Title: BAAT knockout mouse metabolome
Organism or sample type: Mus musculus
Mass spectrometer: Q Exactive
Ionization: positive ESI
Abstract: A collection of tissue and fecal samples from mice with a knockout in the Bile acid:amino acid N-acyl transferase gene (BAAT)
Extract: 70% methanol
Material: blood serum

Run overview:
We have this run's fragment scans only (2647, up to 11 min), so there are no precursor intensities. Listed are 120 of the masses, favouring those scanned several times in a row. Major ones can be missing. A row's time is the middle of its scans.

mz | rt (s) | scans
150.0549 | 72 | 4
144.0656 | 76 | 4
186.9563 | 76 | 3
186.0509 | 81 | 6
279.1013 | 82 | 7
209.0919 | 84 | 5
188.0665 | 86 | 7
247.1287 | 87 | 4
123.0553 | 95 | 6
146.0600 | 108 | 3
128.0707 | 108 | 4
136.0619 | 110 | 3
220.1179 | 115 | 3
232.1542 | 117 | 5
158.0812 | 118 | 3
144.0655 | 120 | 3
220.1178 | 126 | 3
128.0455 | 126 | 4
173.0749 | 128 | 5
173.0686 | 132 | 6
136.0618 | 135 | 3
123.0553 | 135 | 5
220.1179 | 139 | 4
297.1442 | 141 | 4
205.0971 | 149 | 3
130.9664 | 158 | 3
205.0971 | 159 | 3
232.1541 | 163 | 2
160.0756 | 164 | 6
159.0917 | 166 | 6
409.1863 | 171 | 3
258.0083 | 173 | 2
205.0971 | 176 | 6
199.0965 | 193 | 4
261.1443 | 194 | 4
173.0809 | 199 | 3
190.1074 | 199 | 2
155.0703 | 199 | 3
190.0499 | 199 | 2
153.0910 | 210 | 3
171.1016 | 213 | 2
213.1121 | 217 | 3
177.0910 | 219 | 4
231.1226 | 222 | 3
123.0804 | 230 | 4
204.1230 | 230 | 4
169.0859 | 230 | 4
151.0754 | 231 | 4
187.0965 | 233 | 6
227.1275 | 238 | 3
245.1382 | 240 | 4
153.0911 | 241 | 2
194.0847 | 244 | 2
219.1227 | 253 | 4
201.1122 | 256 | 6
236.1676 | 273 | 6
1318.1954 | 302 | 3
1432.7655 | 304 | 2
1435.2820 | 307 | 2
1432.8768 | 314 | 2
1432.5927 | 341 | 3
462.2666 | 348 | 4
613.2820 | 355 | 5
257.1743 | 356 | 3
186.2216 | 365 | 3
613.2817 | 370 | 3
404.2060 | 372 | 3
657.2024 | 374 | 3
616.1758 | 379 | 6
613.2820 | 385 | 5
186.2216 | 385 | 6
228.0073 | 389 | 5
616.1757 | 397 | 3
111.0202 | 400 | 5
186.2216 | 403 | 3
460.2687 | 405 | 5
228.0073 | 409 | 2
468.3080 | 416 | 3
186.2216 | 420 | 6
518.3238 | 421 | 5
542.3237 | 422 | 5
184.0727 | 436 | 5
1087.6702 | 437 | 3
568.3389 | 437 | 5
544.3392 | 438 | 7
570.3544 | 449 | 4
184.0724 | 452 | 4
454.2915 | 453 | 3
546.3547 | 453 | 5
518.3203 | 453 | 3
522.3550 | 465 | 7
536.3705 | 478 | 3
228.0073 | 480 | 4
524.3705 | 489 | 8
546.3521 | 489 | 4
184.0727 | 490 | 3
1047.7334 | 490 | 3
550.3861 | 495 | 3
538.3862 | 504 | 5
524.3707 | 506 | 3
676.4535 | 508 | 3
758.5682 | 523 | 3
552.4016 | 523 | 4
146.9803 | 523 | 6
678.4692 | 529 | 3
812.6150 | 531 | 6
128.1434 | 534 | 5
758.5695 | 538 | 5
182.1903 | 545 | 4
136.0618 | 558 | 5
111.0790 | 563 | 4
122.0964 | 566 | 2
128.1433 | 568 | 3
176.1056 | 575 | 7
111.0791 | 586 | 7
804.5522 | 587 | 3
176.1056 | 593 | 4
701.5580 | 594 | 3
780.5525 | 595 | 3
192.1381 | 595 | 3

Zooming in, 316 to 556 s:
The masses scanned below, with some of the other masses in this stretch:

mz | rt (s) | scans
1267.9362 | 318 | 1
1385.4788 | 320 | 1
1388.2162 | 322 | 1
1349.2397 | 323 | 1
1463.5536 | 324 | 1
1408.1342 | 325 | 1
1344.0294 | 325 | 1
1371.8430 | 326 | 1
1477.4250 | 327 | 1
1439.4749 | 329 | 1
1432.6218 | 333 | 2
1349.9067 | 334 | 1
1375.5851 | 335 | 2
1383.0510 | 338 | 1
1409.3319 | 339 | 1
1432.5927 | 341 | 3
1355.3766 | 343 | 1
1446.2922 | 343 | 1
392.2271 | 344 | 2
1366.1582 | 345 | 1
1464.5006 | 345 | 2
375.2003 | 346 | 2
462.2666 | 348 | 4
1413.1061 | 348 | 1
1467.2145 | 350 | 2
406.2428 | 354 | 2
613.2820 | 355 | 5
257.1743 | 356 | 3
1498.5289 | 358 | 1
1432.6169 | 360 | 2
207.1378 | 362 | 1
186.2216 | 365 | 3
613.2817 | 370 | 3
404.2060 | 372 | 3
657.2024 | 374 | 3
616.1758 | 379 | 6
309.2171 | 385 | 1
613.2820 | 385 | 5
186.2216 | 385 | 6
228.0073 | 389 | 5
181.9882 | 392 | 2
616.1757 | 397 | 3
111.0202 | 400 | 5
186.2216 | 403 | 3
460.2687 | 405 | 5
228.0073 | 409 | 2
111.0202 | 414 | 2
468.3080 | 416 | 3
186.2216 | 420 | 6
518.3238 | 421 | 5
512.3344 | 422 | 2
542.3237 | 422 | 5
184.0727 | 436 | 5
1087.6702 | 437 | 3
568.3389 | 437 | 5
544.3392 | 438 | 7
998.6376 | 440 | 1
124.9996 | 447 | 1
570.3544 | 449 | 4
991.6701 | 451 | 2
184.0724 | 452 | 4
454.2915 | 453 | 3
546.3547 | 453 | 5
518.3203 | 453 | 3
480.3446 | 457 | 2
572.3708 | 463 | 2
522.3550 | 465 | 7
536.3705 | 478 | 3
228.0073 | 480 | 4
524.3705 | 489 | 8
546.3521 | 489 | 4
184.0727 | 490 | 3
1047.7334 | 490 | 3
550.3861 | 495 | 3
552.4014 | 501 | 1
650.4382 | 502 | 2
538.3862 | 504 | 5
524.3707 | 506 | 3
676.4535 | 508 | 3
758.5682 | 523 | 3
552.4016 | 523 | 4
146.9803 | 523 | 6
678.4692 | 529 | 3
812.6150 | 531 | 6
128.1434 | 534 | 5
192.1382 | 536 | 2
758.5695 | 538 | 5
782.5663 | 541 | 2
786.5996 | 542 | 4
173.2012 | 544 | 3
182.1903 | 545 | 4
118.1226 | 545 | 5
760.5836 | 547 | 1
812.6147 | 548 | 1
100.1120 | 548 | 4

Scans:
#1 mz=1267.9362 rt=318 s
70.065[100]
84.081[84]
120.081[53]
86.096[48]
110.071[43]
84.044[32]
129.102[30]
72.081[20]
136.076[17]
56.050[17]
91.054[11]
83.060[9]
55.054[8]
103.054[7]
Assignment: Low-mass fragments fit 136.076 C8H10NO+, 129.102 C6H13N2O+, 120.081 C8H10N+, 110.071 C5H8N3+, 103.054 C8H7+, 91.054 C7H7+, 86.096 C5H12N+, 84.081 C5H10N+, 84.044 C4H6NO+, 83.060 C4H7N2+, 72.081 C4H10N+, 70.065 C4H8N+, 56.050 C3H6N+, 55.054 C4H7+. No formula scored well. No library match.

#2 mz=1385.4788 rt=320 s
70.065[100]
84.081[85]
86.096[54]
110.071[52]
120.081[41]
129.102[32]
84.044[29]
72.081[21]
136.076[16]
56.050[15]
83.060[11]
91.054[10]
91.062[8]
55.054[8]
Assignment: Low-mass fragments fit 136.076 C8H10NO+, 129.102 C6H13N2O+, 120.081 C8H10N+, 110.071 C5H8N3+, 91.054 C7H7+, 86.096 C5H12N+, 84.081 C5H10N+, 84.044 C4H6NO+, 83.060 C4H7N2+, 72.081 C4H10N+, 70.065 C4H8N+, 56.050 C3H6N+, 55.054 C4H7+. No formula scored well. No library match.

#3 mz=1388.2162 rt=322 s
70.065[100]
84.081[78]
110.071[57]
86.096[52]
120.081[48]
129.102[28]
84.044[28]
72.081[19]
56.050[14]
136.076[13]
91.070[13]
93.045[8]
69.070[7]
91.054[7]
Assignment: Low-mass fragments fit 136.076 C8H10NO+, 129.102 C6H13N2O+, 120.081 C8H10N+, 110.071 C5H8N3+, 93.045 C5H5N2+, 91.054 C7H7+, 86.096 C5H12N+, 84.081 C5H10N+, 84.044 C4H6NO+, 72.081 C4H10N+, 70.065 C4H8N+, 69.070 C5H9+, 56.050 C3H6N+. No formula scored well. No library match.

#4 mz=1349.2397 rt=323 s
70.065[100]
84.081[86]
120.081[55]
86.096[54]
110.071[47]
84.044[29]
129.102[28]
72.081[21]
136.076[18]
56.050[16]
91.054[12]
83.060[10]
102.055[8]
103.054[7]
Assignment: Low-mass fragments fit 136.076 C8H10NO+, 129.102 C6H13N2O+, 120.081 C8H10N+, 110.071 C5H8N3+, 103.054 C8H7+, 102.055 C4H8NO2+, 91.054 C7H7+, 86.096 C5H12N+, 84.081 C5H10N+, 84.044 C4H6NO+, 83.060 C4H7N2+, 72.081 C4H10N+, 70.065 C4H8N+, 56.050 C3H6N+. No formula scored well. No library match.

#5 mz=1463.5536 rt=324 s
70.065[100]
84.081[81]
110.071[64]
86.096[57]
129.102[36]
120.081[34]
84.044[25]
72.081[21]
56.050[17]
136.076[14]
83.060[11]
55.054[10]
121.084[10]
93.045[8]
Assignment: Low-mass fragments fit 136.076 C8H10NO+, 129.102 C6H13N2O+, 120.081 C8H10N+, 110.071 C5H8N3+, 93.045 C5H5N2+, 86.096 C5H12N+, 84.081 C5H10N+, 84.044 C4H6NO+, 83.060 C4H7N2+, 72.081 C4H10N+, 70.065 C4H8N+, 56.050 C3H6N+, 55.054 C4H7+. No formula scored well. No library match.

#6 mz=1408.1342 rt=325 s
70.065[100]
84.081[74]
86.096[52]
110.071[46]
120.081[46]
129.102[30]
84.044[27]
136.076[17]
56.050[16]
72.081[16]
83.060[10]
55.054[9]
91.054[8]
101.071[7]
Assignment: Low-mass fragments fit 136.076 C8H10NO+, 129.102 C6H13N2O+, 120.081 C8H10N+, 110.071 C5H8N3+, 101.071 C4H9N2O+, 91.054 C7H7+, 86.096 C5H12N+, 84.081 C5H10N+, 84.044 C4H6NO+, 83.060 C4H7N2+, 72.081 C4H10N+, 70.065 C4H8N+, 56.050 C3H6N+, 55.054 C4H7+. No formula scored well. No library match.

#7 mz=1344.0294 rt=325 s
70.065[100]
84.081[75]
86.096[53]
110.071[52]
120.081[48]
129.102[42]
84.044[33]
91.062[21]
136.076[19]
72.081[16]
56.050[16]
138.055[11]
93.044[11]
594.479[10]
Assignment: Low-mass fragments fit 138.055 C7H8NO2+, 136.076 C8H10NO+, 129.102 C6H13N2O+, 120.081 C8H10N+, 110.071 C5H8N3+, 93.044 C5H5N2+, 86.096 C5H12N+, 84.081 C5H10N+, 84.044 C4H6NO+, 72.081 C4H10N+, 70.065 C4H8N+, 56.050 C3H6N+. No formula scored well. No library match.

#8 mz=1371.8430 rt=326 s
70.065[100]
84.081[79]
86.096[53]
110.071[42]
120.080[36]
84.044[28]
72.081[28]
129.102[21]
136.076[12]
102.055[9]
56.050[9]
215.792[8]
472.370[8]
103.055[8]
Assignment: Low-mass fragments fit 136.076 C8H10NO+, 129.102 C6H13N2O+, 120.080 C8H10N+, 110.071 C5H8N3+, 103.055 C8H7+, 102.055 C4H8NO2+, 86.096 C5H12N+, 84.081 C5H10N+, 84.044 C4H6NO+, 72.081 C4H10N+, 70.065 C4H8N+, 56.050 C3H6N+. No formula scored well. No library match.

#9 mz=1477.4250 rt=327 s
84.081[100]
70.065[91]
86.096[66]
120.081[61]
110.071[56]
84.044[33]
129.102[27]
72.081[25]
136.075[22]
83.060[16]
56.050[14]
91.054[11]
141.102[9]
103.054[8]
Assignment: Low-mass fragments fit 141.102 C7H13N2O+, 136.075 C8H10NO+, 129.102 C6H13N2O+, 120.081 C8H10N+, 110.071 C5H8N3+, 103.054 C8H7+, 91.054 C7H7+, 86.096 C5H12N+, 84.081 C5H10N+, 84.044 C4H6NO+, 83.060 C4H7N2+, 72.081 C4H10N+, 70.065 C4H8N+, 56.050 C3H6N+. No formula scored well. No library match.

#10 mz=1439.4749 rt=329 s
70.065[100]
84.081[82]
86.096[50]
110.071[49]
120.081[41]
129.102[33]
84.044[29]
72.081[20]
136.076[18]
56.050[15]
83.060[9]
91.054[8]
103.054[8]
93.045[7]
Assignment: Low-mass fragments fit 136.076 C8H10NO+, 129.102 C6H13N2O+, 120.081 C8H10N+, 110.071 C5H8N3+, 103.054 C8H7+, 93.045 C5H5N2+, 91.054 C7H7+, 86.096 C5H12N+, 84.081 C5H10N+, 84.044 C4H6NO+, 83.060 C4H7N2+, 72.081 C4H10N+, 70.065 C4H8N+, 56.050 C3H6N+. No formula scored well. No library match.

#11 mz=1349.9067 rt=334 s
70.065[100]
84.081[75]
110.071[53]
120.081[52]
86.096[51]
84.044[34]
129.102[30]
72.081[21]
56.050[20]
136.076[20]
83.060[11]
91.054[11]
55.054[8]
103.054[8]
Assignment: Low-mass fragments fit 136.076 C8H10NO+, 129.102 C6H13N2O+, 120.081 C8H10N+, 110.071 C5H8N3+, 103.054 C8H7+, 91.054 C7H7+, 86.096 C5H12N+, 84.081 C5H10N+, 84.044 C4H6NO+, 83.060 C4H7N2+, 72.081 C4H10N+, 70.065 C4H8N+, 56.050 C3H6N+, 55.054 C4H7+. No formula scored well. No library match.

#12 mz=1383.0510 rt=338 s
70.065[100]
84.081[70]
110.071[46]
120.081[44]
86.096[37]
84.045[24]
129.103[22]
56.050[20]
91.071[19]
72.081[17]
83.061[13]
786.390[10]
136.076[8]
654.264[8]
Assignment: Low-mass fragments fit 136.076 C8H10NO+, 120.081 C8H10N+, 110.071 C5H8N3+, 86.096 C5H12N+, 84.081 C5H10N+, 84.045 C4H6NO+, 83.061 C4H7N2+, 72.081 C4H10N+, 70.065 C4H8N+, 56.050 C3H6N+. No formula scored well. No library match.

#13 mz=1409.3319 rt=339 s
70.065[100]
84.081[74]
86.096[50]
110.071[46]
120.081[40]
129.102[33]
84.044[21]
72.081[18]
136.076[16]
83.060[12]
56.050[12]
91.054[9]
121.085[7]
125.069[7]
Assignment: Low-mass fragments fit 136.076 C8H10NO+, 129.102 C6H13N2O+, 120.081 C8H10N+, 110.071 C5H8N3+, 91.054 C7H7+, 86.096 C5H12N+, 84.081 C5H10N+, 84.044 C4H6NO+, 83.060 C4H7N2+, 72.081 C4H10N+, 70.065 C4H8N+, 56.050 C3H6N+. No formula scored well. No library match.

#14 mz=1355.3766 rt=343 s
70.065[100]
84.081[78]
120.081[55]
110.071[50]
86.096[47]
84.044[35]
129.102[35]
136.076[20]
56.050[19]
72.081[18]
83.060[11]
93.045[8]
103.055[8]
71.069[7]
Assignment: Low-mass fragments fit 136.076 C8H10NO+, 129.102 C6H13N2O+, 120.081 C8H10N+, 110.071 C5H8N3+, 103.055 C8H7+, 93.045 C5H5N2+, 86.096 C5H12N+, 84.081 C5H10N+, 84.044 C4H6NO+, 83.060 C4H7N2+, 72.081 C4H10N+, 70.065 C4H8N+, 56.050 C3H6N+. No formula scored well. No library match.

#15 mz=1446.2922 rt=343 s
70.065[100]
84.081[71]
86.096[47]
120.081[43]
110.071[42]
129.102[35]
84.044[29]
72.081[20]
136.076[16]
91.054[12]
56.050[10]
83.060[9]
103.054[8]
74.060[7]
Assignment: Low-mass fragments fit 136.076 C8H10NO+, 129.102 C6H13N2O+, 120.081 C8H10N+, 110.071 C5H8N3+, 103.054 C8H7+, 91.054 C7H7+, 86.096 C5H12N+, 84.081 C5H10N+, 84.044 C4H6NO+, 83.060 C4H7N2+, 74.060 C3H8NO+, 72.081 C4H10N+, 70.065 C4H8N+, 56.050 C3H6N+. No formula scored well. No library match.

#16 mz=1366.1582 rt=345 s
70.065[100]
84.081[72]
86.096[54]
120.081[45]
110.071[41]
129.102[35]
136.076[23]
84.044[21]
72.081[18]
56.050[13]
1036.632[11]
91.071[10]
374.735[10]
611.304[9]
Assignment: Low-mass fragments fit 136.076 C8H10NO+, 129.102 C6H13N2O+, 120.081 C8H10N+, 110.071 C5H8N3+, 86.096 C5H12N+, 84.081 C5H10N+, 84.044 C4H6NO+, 72.081 C4H10N+, 70.065 C4H8N+, 56.050 C3H6N+. No formula scored well. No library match.

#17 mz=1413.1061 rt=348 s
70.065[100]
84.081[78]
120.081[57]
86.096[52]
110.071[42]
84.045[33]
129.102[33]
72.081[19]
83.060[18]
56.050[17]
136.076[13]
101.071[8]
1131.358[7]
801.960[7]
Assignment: Low-mass fragments fit 136.076 C8H10NO+, 129.102 C6H13N2O+, 120.081 C8H10N+, 110.071 C5H8N3+, 101.071 C4H9N2O+, 86.096 C5H12N+, 84.081 C5H10N+, 84.045 C4H6NO+, 83.060 C4H7N2+, 72.081 C4H10N+, 70.065 C4H8N+, 56.050 C3H6N+. No formula scored well. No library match.

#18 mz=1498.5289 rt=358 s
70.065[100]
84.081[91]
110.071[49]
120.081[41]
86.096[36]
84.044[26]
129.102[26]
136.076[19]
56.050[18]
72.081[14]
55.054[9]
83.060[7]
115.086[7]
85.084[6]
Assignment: Low-mass fragments fit 136.076 C8H10NO+, 129.102 C6H13N2O+, 120.081 C8H10N+, 115.086 C5H11N2O+, 110.071 C5H8N3+, 86.096 C5H12N+, 84.081 C5H10N+, 84.044 C4H6NO+, 83.060 C4H7N2+, 72.081 C4H10N+, 70.065 C4H8N+, 56.050 C3H6N+, 55.054 C4H7+. No formula scored well. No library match.

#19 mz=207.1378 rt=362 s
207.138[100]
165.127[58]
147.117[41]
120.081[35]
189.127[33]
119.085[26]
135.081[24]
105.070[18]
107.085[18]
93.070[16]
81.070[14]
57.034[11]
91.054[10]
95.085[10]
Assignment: Losses from the precursor: H2O to 189.127, C2H2O to 165.127, C2H4O2 to 147.117. Low-mass fragments fit 165.127 C11H17O+, 147.117 C11H15+, 135.081 C9H11O+, 119.085 C9H11+, 107.085 C8H11+, 105.070 C8H9+, 95.085 C7H11+, 93.070 C7H9+, 91.054 C7H7+, 81.070 C6H9+, 57.034 C3H5O+. No formula scored well. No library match.

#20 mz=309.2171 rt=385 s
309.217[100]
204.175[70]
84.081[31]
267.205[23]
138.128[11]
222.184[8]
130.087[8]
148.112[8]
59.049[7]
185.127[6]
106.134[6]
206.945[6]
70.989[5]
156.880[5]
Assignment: Ion C17H29N2O3+, likely [M+H]+ of C17H28N2O3; structure open. Likely class: Carboxylic acids and derivatives.
Structure candidates for C17H28N2O3 [M+H]+, most likely first: CCCCCc1cccn1CCCCC(NC(C)=O)C(=O)O (in silico) (13%); not listed (87%)
Peak formulas, by exact mass: 59.049 C3H7O+; 84.081 C5H10N+; 130.087 C6H12NO2+; 138.128 C9H16N+; 148.112 C10H14N+; 204.175 C14H22N+; 222.184 C14H24NO+ (loss of C3H5NO2); 309.217 C17H29N2O3+ (precursor)

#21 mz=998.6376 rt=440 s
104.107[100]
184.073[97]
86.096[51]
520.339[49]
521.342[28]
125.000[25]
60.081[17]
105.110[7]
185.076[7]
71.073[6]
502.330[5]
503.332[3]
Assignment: Low-mass fragments fit 104.107 C5H14NO+, 86.096 C5H12N+, 60.081 C3H10N+. No formula scored well. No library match.

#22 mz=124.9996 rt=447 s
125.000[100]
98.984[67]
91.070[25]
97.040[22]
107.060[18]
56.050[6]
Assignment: The ion is C2H6O4P+. Possibly formed in the source.
Peak formulas, by exact mass: 98.984 H4O4P+ (loss of C2H2); 125.000 C2H6O4P+ (precursor)

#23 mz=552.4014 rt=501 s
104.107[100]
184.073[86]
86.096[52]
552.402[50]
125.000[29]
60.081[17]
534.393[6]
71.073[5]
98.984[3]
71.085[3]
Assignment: Level 3: LPC 20:0 | C28H58NO7P | [M+H]+. The spectrum gives chain length, not branching or attachment site.
Peak formulas, by exact mass: 60.081 C3H10N+; 86.096 C5H12N+; 104.107 C5H14NO+; 125.000 C2H6O4P+; 184.073 C5H15NO4P+; 534.393 C28H57NO6P+ (loss of H2O); 552.402 C28H59NO7P+ (precursor)

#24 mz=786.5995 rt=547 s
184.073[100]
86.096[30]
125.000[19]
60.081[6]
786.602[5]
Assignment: Level 3: PC 36:2 | C44H84NO8P | [M+H]+.
Peak formulas, by exact mass: 60.081 C3H10N+; 86.096 C5H12N+; 125.000 C2H6O4P+; 184.073 C5H15NO4P+; 786.602 C44H85NO8P+ (precursor)

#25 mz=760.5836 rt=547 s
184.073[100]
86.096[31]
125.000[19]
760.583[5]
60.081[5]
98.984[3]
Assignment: Lipid: PC 34:1 (C42H82NO8P, [M+H]+).
Peak formulas, by exact mass: 60.081 C3H10N+; 86.096 C5H12N+; 125.000 C2H6O4P+; 184.073 C5H15NO4P+; 760.583 C42H83NO8P+ (precursor)

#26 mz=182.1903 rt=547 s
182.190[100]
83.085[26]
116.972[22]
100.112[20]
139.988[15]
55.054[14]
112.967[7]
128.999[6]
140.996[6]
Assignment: The ion is C12H24N+. Likely class: Organonitrogen compounds.
Peak formulas, by exact mass: 55.054 C4H7+; 83.085 C6H11+ (loss of C6H13N); 100.112 C6H14N+ (loss of C6H10); 182.190 C12H24N+ (precursor)

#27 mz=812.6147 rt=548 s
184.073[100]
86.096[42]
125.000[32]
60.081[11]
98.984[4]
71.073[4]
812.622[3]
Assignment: PC 38:3, C46H86NO8P, [M+H]+; phosphatidylcholine by its class-specific fragments.
Peak formulas, by exact mass: 60.081 C3H10N+; 86.096 C5H12N+; 98.984 H4O4P+; 125.000 C2H6O4P+; 184.073 C5H15NO4P+; 812.622 C46H87NO8P+ (precursor)

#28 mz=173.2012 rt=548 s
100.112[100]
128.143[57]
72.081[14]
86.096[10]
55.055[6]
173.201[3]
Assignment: Ion C10H25N2+, likely [M+H]+ of C10H24N2; structure open. Likely class: Organonitrogen compounds.
Structure candidates for C10H24N2 [M+H]+, most likely first: 1-N,1-N,3-N-triethylbutane-1,3-diamine, CCNC(C)CCN(CC)CC (13%); not listed (87%)
Peak formulas, by exact mass: 55.055 C4H7+; 72.081 C4H10N+; 86.096 C5H12N+ (loss of C5H13N); 100.112 C6H14N+ (loss of C4H11N); 128.143 C8H18N+ (loss of C2H7N); 173.201 C10H25N2+ (precursor)

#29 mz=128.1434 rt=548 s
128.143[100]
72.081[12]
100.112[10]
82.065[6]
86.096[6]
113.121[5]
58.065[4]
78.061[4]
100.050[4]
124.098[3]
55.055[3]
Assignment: Ion C8H18N+, likely [M+H]+ of C8H17N; structure open.
Peak formulas, by exact mass: 55.055 C4H7+ (loss of C4H11N); 58.065 C3H8N+ (loss of C5H10); 72.081 C4H10N+ (loss of C4H8); 86.096 C5H12N+ (loss of C3H6); 100.112 C6H14N+ (loss of C2H4); 128.143 C8H18N+ (precursor)

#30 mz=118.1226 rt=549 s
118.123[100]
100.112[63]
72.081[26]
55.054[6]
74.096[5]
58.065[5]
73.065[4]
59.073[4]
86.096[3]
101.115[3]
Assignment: Ion C6H16NO+, likely [M+H]+ of C6H15NO; structure open.
Structure candidates for C6H15NO [M+H]+, most likely first: N,N-Diethylethanolamine, CCN(CC)CCO (38%); 3-(ethylamino)butan-2-ol, CCNC(C)C(C)O (7%); not listed (55%)
Peak formulas, by exact mass: 55.054 C4H7+; 58.065 C3H8N+ (loss of C3H8O); 72.081 C4H10N+ (loss of C2H6O); 73.065 C4H9O+ (loss of C2H7N); 74.096 C4H12N+ (loss of C2H4O); 86.096 C5H12N+ (loss of CH4O); 100.112 C6H14N+ (loss of H2O); 118.123 C6H16NO+ (precursor)

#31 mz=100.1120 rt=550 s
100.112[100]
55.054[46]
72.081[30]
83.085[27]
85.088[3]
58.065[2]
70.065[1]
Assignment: The ion is C6H14N+. Likely class: Organonitrogen compounds. Possibly formed in the source.
Peak formulas, by exact mass: 55.054 C4H7+ (loss of C2H7N); 72.081 C4H10N+ (loss of C2H4); 83.085 C6H11+ (loss of NH3); 100.112 C6H14N+ (precursor)

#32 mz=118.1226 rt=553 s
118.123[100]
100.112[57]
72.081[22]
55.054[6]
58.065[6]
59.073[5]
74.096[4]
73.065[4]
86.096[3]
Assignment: Ion C6H16NO+, likely [M+H]+ of C6H15NO; structure open.
Structure candidates for C6H15NO [M+H]+, most likely first: N,N-Diethylethanolamine, CCN(CC)CCO (38%); 3-(ethylamino)butan-2-ol, CCNC(C)C(C)O (7%); not listed (55%)
Peak formulas, by exact mass: 55.054 C4H7+; 58.065 C3H8N+ (loss of C3H8O); 72.081 C4H10N+ (loss of C2H6O); 73.065 C4H9O+ (loss of C2H7N); 74.096 C4H12N+ (loss of C2H4O); 86.096 C5H12N+ (loss of CH4O); 100.112 C6H14N+ (loss of H2O); 118.123 C6H16NO+ (precursor)

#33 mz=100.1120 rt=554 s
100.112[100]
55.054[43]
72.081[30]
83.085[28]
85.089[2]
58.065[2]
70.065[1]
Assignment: The ion is C6H14N+. Likely class: Organonitrogen compounds. Possibly formed in the source.
Peak formulas, by exact mass: 55.054 C4H7+ (loss of C2H7N); 58.065 C3H8N+ (loss of C3H6); 72.081 C4H10N+ (loss of C2H4); 83.085 C6H11+ (loss of NH3); 100.112 C6H14N+ (precursor)

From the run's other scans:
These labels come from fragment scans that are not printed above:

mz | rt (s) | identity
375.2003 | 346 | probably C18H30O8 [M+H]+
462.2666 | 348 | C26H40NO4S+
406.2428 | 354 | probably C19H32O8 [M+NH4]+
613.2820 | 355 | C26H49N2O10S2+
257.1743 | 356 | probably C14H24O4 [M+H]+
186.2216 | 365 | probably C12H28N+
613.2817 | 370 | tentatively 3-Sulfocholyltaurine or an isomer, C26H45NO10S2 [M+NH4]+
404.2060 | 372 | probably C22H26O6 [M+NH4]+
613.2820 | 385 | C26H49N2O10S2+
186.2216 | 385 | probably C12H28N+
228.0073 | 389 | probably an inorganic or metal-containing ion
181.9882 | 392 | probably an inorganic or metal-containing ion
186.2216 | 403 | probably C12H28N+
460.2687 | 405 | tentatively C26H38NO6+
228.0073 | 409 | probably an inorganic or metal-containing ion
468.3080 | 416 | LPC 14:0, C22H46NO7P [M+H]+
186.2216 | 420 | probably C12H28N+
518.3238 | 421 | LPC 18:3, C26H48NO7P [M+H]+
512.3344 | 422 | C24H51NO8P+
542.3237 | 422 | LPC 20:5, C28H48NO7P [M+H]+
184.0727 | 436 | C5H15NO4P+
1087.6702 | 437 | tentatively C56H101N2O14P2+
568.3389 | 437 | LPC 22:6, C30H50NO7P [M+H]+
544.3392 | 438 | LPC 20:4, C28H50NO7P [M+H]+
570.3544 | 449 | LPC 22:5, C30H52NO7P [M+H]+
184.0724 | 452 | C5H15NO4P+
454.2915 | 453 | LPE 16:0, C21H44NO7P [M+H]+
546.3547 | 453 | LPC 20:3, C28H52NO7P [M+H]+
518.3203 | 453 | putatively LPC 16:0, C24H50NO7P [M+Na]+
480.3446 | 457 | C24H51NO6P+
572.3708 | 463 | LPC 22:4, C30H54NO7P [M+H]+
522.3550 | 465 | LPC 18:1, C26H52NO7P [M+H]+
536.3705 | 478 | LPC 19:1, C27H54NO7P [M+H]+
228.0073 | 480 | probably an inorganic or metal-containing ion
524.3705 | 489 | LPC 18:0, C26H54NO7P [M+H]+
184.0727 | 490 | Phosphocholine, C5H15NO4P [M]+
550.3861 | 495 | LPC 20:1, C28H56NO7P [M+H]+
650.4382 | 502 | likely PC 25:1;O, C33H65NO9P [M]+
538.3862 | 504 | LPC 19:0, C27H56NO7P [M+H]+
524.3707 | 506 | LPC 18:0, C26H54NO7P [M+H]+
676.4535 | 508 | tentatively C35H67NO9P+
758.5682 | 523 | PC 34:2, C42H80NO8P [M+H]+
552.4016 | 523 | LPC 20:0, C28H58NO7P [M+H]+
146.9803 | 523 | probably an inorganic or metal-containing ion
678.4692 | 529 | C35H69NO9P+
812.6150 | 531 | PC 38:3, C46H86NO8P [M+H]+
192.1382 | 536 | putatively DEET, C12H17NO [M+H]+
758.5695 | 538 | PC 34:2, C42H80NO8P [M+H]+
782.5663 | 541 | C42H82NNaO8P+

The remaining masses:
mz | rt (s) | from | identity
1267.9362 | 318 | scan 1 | unknown
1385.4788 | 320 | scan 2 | unknown
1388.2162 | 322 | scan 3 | unknown
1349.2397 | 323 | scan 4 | unknown
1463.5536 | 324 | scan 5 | unknown
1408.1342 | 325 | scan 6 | unknown
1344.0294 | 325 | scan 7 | unknown
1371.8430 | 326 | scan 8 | unknown
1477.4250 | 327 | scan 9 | unknown
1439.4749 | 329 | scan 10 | unknown
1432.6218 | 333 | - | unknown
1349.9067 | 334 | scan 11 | unknown
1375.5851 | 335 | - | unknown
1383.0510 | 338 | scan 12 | unknown
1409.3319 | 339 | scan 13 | unknown
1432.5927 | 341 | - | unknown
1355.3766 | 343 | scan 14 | unknown
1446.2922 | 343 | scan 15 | unknown
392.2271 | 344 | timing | probably [M+NH4]+ of the molecule that gives 375.2003 (C18H30O8)
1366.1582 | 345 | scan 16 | unknown
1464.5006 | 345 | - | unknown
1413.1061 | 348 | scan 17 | unknown
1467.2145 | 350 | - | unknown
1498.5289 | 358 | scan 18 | unknown
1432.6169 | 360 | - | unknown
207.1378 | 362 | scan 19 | unknown
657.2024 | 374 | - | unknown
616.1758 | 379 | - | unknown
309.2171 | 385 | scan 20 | probably C17H28N2O3 [M+H]+
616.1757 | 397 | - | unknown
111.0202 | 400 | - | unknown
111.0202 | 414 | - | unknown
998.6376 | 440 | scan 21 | unknown
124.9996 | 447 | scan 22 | C2H6O4P+
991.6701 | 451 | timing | probably [2M+H]+ of the molecule that gives 518.3203 (putatively LPC 16:0)
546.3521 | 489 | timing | probably [M+Na]+ of the molecule that gives 524.3705 (LPC 18:0)
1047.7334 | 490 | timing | probably [2M+H]+ of the molecule that gives 524.3705 (LPC 18:0)
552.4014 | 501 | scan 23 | LPC 20:0, C28H58NO7P [M+H]+
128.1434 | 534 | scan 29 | probably C8H17N [M+H]+
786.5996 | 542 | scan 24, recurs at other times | PC 36:2, C44H84NO8P [M+H]+ (perhaps background, or a peak's tail)
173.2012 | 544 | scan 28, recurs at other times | probably C10H24N2 [M+H]+ (perhaps background, or a peak's tail)
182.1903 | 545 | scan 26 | C12H24N+
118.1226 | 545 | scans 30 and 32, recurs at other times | probably C6H15NO [M+H]+ (perhaps background, or a peak's tail)
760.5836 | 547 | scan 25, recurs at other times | PC 34:1, C42H82NO8P [M+H]+ (perhaps background, or a peak's tail)
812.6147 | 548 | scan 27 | PC 38:3, C46H86NO8P [M+H]+
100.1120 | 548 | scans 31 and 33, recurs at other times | C6H14N+ (perhaps background, or a peak's tail)

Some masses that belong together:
- At 346 s, 2 masses probably come from one molecule, C18H30O8: 375.2003 [M+H]+ and 392.2271 [M+NH4]+.
- At 453 s, 2 masses probably come from one molecule, putatively LPC 16:0 (C24H50NO7P): 518.3203 [M+Na]+ and 991.6701 [2M+H]+.
- At 489 s, 3 masses probably come from one molecule, LPC 18:0 (C26H54NO7P): 524.3705 [M+H]+, 546.3521 [M+Na]+ and 1047.7334 [2M+H]+.